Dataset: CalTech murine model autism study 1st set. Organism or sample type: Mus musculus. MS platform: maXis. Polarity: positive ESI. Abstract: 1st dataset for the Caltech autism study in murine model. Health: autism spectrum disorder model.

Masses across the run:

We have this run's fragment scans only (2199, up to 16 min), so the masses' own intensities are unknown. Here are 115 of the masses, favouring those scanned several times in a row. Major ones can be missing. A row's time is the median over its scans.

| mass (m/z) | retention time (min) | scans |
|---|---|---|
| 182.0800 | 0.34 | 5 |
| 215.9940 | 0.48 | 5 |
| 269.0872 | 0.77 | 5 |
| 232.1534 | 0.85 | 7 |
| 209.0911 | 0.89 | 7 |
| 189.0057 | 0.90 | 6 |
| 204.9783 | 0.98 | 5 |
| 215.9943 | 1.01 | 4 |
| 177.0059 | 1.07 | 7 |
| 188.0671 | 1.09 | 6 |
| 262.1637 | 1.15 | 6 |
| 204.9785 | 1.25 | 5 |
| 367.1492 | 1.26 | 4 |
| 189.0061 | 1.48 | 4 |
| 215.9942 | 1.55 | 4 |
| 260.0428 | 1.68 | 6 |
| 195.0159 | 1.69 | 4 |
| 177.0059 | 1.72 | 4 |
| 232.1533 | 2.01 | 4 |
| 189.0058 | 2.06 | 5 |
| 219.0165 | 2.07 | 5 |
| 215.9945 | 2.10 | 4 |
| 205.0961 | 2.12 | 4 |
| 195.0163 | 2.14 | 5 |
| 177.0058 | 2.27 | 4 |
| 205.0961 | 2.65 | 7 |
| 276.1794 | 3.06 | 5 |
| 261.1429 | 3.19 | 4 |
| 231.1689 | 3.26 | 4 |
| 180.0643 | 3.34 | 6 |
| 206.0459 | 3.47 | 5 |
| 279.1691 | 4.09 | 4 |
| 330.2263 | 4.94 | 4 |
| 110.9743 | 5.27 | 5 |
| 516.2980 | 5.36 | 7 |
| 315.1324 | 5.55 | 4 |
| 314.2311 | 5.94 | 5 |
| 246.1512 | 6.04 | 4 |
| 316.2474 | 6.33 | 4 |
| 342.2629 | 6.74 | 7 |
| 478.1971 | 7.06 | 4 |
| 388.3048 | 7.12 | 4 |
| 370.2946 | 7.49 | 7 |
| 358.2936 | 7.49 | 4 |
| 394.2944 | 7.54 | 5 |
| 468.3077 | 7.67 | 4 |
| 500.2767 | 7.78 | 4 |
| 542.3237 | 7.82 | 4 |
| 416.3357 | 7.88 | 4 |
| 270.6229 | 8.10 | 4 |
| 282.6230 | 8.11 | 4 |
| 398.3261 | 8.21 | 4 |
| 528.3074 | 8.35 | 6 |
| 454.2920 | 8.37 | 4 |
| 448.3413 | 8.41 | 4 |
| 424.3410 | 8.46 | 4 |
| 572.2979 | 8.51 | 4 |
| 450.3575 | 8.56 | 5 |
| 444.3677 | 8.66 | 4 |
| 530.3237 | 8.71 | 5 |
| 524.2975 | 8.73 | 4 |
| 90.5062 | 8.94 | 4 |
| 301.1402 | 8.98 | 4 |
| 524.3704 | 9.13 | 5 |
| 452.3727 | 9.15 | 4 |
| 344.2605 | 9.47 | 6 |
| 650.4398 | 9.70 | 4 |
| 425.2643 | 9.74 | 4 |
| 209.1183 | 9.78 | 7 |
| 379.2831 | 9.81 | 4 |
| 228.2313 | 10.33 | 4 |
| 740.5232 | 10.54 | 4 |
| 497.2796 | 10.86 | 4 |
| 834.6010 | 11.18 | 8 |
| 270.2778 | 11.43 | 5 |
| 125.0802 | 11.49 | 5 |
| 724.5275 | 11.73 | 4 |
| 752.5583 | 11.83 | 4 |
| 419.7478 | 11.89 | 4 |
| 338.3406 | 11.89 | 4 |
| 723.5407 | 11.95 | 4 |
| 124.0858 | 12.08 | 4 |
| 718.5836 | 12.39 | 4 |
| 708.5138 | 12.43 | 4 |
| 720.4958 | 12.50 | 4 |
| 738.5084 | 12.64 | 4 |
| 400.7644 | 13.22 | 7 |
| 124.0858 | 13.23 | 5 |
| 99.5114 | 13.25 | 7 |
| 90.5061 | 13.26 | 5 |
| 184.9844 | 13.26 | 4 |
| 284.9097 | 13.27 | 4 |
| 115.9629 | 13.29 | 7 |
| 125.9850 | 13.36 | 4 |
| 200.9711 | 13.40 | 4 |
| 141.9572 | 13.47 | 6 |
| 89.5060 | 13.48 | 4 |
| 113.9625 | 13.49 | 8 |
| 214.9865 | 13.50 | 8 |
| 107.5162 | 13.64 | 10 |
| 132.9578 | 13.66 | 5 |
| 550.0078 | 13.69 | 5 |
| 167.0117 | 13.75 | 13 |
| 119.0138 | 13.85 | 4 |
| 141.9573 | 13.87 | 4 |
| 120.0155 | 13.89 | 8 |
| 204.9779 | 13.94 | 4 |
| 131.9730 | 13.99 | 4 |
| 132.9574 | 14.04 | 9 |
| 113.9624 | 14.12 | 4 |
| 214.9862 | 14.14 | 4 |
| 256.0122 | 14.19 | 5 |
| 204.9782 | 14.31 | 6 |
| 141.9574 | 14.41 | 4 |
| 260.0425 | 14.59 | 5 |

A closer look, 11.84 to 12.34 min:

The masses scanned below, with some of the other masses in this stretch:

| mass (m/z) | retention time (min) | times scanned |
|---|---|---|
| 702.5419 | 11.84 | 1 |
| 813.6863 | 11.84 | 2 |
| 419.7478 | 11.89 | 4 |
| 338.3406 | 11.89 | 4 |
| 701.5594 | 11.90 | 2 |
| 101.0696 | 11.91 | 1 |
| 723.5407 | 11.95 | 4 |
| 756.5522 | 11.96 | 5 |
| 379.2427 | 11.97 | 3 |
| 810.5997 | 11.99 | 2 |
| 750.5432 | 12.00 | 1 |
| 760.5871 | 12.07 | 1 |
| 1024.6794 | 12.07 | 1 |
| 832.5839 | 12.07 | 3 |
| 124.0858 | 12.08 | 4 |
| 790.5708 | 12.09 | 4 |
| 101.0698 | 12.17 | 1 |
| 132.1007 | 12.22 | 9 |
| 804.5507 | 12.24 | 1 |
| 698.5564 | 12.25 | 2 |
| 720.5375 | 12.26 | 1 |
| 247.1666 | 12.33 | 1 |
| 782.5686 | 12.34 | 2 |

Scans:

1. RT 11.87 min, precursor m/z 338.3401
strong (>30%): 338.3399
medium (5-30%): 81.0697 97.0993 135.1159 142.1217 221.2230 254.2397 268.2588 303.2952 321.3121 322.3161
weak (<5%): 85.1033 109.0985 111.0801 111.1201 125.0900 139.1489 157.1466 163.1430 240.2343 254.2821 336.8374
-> Probably FA 22:1 amide, C22H43NO, as [M+H]+.

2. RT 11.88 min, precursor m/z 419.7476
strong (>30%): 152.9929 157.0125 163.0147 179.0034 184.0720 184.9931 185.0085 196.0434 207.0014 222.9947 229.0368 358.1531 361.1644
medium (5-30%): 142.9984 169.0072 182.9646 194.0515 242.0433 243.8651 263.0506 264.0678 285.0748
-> No confident match or formula.

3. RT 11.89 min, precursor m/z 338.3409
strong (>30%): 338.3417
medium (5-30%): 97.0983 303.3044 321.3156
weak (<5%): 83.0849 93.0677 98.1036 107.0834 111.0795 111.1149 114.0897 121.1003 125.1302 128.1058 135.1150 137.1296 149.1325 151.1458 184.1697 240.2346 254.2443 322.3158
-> Composition C22H44NO+; not identified further. A better scan would help confirm this.

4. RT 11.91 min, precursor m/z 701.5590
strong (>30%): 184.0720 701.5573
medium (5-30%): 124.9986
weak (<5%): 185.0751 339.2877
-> [M+H]+ of SM 34:2;O2, C39H77N2O6P (rule-based lipid annotation). Sum composition; the individual chains are not resolved.
Peaks: m/z 124.9986 C2H6O4P+; m/z 184.0720 C5H15NO4P+; m/z 701.5573 precursor

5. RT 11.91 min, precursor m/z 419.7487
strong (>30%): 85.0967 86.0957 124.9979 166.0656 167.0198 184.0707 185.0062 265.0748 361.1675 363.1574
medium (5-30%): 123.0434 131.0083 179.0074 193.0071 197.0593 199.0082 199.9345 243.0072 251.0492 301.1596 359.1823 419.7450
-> Not annotated.

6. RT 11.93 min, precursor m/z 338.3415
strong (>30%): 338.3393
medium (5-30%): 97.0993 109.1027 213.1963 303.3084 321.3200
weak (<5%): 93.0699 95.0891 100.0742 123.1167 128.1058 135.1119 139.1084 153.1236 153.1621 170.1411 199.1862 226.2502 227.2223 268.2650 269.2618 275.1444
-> Best ion formula, uncertain: C22H44NO+.

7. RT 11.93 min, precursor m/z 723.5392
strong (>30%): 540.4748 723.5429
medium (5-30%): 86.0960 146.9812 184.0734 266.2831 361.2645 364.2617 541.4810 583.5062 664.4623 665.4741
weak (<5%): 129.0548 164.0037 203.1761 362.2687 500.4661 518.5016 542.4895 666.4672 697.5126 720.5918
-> Comes out with scan 4, and the two masses fit one molecule, C39H77N2O6P, as [M+H]+ there and [M+Na]+ here. From this scan alone: Neutral losses: C3H9N to 664.4623. Formula candidates: C39H77N2NaO6P+ 0.28.

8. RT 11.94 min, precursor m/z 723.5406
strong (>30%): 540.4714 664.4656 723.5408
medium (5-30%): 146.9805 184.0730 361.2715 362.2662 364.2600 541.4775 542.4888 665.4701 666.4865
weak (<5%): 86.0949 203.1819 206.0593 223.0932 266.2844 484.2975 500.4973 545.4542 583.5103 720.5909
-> Comes out with scan 4, and the two masses fit one molecule, C39H77N2O6P, as [M+H]+ there and [M+Na]+ here. From this scan alone: Best ion formula, uncertain: C41H76N2O6P+. A better scan would help confirm this.

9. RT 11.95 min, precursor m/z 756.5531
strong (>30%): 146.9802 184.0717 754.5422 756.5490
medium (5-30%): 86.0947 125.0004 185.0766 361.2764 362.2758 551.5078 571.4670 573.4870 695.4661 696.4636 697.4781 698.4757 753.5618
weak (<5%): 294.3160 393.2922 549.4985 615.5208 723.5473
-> C42H79NO8P+; most likely C42H78NO8P as [M+H]+. No structure assigned. Confidence 0.89. Likely class: Glycerophospholipids. A better scan would help confirm this.
Peaks: m/z 184.0717 C5H15NO4P+; m/z 571.4670 C37H63O4+; m/z 697.4781 C39H70O8P+ loss of C3H9N; m/z 756.5490 precursor

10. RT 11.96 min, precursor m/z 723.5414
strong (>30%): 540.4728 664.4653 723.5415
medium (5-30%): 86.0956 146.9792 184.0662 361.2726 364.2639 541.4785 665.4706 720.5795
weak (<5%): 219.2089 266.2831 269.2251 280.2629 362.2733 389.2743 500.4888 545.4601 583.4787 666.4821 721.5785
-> Elutes with scan 4, and together they fit one molecule, C39H77N2O6P, as [M+H]+ there and [M+Na]+ here. From this scan alone: Tentatively the lipid SM 36:5;O2 (C41H75N2O6P, [M+H]+). A better scan would help confirm this. Confidence 0.69.
Peaks: m/z 86.0956 C5H12N+; m/z 219.2089 C16H27+; m/z 266.2831 C18H36N+; m/z 269.2251 C20H29+; m/z 280.2629 C18H34NO+; m/z 361.2726 C23H37O3+; m/z 540.4728 C36H62NO2+; m/z 664.4653 C38H67NO6P+ loss of C3H9N; m/z 666.4821 C38H69NO6P+ loss of C3H7N; m/z 723.5415 precursor

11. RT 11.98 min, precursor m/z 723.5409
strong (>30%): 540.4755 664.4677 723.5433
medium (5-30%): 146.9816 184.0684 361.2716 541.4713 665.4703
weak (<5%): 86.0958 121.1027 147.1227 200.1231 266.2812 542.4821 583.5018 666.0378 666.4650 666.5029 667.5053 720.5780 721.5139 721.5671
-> Appears at about the same time as scan 4, and together they fit one molecule, C39H77N2O6P, as [M+H]+ there and [M+Na]+ here. Without that clue: Neutral losses: C3H9N to 664.4677.

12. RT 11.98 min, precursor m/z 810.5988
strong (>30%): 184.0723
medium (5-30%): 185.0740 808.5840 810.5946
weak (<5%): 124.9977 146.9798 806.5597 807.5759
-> C46H85NO8P+; most likely C46H84NO8P as [M+H]+. No structure assigned. Confidence 0.98. Likely class: Glycerophospholipids.
Peaks: m/z 184.0723 C5H15NO4P+; m/z 810.5946 precursor

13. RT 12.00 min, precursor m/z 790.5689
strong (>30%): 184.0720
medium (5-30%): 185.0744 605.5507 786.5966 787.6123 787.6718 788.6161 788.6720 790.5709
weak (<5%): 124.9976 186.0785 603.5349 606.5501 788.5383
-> Level 3: PC O-38:7 | C46H80NO7P | [M+H]+. Only the total of carbons and double bonds is known.
Peaks: m/z 184.0720 C5H15NO4P+; m/z 790.5709 precursor

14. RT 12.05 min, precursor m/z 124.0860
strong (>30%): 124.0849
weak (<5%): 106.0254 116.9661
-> Composition C6H10N3+; not identified further. A better scan would help confirm this.

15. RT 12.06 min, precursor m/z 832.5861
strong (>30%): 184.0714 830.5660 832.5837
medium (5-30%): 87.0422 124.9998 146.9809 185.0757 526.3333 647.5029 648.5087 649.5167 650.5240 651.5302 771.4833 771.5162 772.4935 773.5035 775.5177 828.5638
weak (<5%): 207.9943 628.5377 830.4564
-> C48H83NO8P+; most likely C48H82NO8P as [M+H]+. No structure assigned. Confidence 0.88.
Peaks: m/z 124.9998 C2H6O4P+; m/z 184.0714 C5H15NO4P+; m/z 628.5377 C37H75NO4P+; m/z 649.5167 C43H69O4+; m/z 832.5837 precursor

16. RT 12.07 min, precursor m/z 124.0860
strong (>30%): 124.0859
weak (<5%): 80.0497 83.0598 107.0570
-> Best ion formula, uncertain: C6H10N3+. A better scan would help confirm this. Confidence 0.85.
Peaks: m/z 80.0497 C5H6N+ loss of CH4N2; m/z 83.0598 C4H7N2+ loss of C2H3N; m/z 124.0859 precursor

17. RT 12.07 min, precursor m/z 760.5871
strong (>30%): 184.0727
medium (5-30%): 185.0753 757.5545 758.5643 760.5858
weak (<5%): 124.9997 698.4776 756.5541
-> C42H83NO8P+; most likely C42H82NO8P as [M+H]+. No structure assigned. Confidence 0.95. Likely class: Glycerophospholipids.
Peaks: m/z 124.9997 C2H6O4P+; m/z 184.0727 C5H15NO4P+; m/z 760.5858 precursor

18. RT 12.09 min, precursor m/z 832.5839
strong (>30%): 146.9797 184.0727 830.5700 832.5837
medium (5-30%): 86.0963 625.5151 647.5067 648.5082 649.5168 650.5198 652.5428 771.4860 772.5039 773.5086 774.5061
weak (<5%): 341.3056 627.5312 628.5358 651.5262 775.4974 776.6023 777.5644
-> C48H83NO8P+; most likely C48H82NO8P as [M+H]+. No structure assigned. A better scan would help confirm this. Confidence 0.85.
Peaks: m/z 86.0963 C5H12N+; m/z 184.0727 C5H15NO4P+; m/z 627.5312 C41H71O4+; m/z 649.5168 C43H69O4+; m/z 652.5428 C46H70NO+; m/z 773.5086 C45H74O8P+ loss of C3H9N; m/z 774.5061 C44H73NO8P+ loss of C4H10; m/z 832.5837 precursor

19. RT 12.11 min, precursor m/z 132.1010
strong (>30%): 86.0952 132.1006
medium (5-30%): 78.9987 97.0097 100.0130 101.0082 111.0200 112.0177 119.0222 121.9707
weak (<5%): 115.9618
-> C6H14NO2+; most likely C6H13NO2 as [M+H]+. No structure assigned. Confidence 0.82. Likely class: Carboxylic acids and derivatives.
Peaks: m/z 86.0952 C5H12N+ loss of CH2O2; m/z 132.1006 precursor
Candidates for C6H13NO2 [M+H]+, with the chance of each: Leucine, CC(C)CC(N)C(=O)O (0.33); not listed (0.67)

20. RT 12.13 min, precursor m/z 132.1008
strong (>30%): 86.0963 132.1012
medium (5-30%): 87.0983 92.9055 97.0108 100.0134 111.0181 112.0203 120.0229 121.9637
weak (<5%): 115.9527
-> C6H14NO2+; most likely C6H13NO2 as [M+H]+. No structure assigned. Confidence 0.92. Likely class: Carboxylic acids and derivatives. A better scan would help confirm this.
Peaks: m/z 86.0963 C5H12N+ loss of CH2O2; m/z 132.1012 precursor
Candidates for C6H13NO2 [M+H]+, with the chance of each: Leucine, CC(C)CC(N)C(=O)O (0.45); Isoleucine, CCC(C)C(N)C(=O)O (0.09); not listed (0.46)

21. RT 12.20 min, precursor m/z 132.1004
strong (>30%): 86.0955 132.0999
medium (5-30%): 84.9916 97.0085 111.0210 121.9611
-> Neutral losses: CH2O2 to 86.0955.

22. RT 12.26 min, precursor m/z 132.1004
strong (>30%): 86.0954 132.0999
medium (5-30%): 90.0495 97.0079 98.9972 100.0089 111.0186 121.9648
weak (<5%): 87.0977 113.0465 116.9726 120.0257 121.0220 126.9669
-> Neutral losses: CH2O2 to 86.0954.

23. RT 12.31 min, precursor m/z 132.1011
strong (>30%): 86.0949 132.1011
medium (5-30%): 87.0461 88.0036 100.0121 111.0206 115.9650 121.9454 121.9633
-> [M+H]+ of C6H13NO2; a weak lead is Leucine, CC(C)CC(N)C(=O)O or something close to it. Confidence 0.50. Likely class: Carboxylic acids and derivatives. A better scan would help confirm this.
Peaks: m/z 86.0949 C5H12N+ loss of CH2O2; m/z 132.1011 precursor

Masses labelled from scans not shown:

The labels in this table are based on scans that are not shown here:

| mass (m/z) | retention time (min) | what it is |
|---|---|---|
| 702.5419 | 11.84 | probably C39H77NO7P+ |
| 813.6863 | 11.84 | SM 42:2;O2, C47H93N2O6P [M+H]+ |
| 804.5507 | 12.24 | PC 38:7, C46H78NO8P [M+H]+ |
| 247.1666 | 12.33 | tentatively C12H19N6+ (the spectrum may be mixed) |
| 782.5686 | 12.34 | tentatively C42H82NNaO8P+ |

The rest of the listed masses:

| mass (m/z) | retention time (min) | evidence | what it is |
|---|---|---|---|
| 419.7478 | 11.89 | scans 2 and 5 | no label |
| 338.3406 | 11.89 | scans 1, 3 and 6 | likely FA 22:1 amide, C22H43NO [M+H]+, usually a lab contaminant |
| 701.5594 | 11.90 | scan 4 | SM 34:2;O2, C39H77N2O6P [M+H]+ |
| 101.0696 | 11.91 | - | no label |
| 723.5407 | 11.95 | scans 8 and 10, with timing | tentatively SM 36:5;O2, C41H75N2O6P [M+H]+, though it may just be [M+Na]+ of the molecule that gives 701.5594 (SM 34:2;O2) |
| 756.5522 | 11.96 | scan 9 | probably C42H78NO8P [M+H]+ |
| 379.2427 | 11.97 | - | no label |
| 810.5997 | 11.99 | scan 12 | probably C46H84NO8P [M+H]+ |
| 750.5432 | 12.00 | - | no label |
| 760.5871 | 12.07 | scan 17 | probably C42H82NO8P [M+H]+ |
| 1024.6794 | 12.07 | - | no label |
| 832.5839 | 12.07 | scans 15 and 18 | probably C48H82NO8P [M+H]+ |
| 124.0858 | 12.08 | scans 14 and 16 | probably C6H10N3+ |
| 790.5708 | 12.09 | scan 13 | PC O-38:7, C46H80NO7P [M+H]+ |
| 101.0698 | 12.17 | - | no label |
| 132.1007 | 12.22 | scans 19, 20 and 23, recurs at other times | tentatively Leucine or an isomer, C6H13NO2 [M+H]+ (perhaps background, or a peak's tail) |
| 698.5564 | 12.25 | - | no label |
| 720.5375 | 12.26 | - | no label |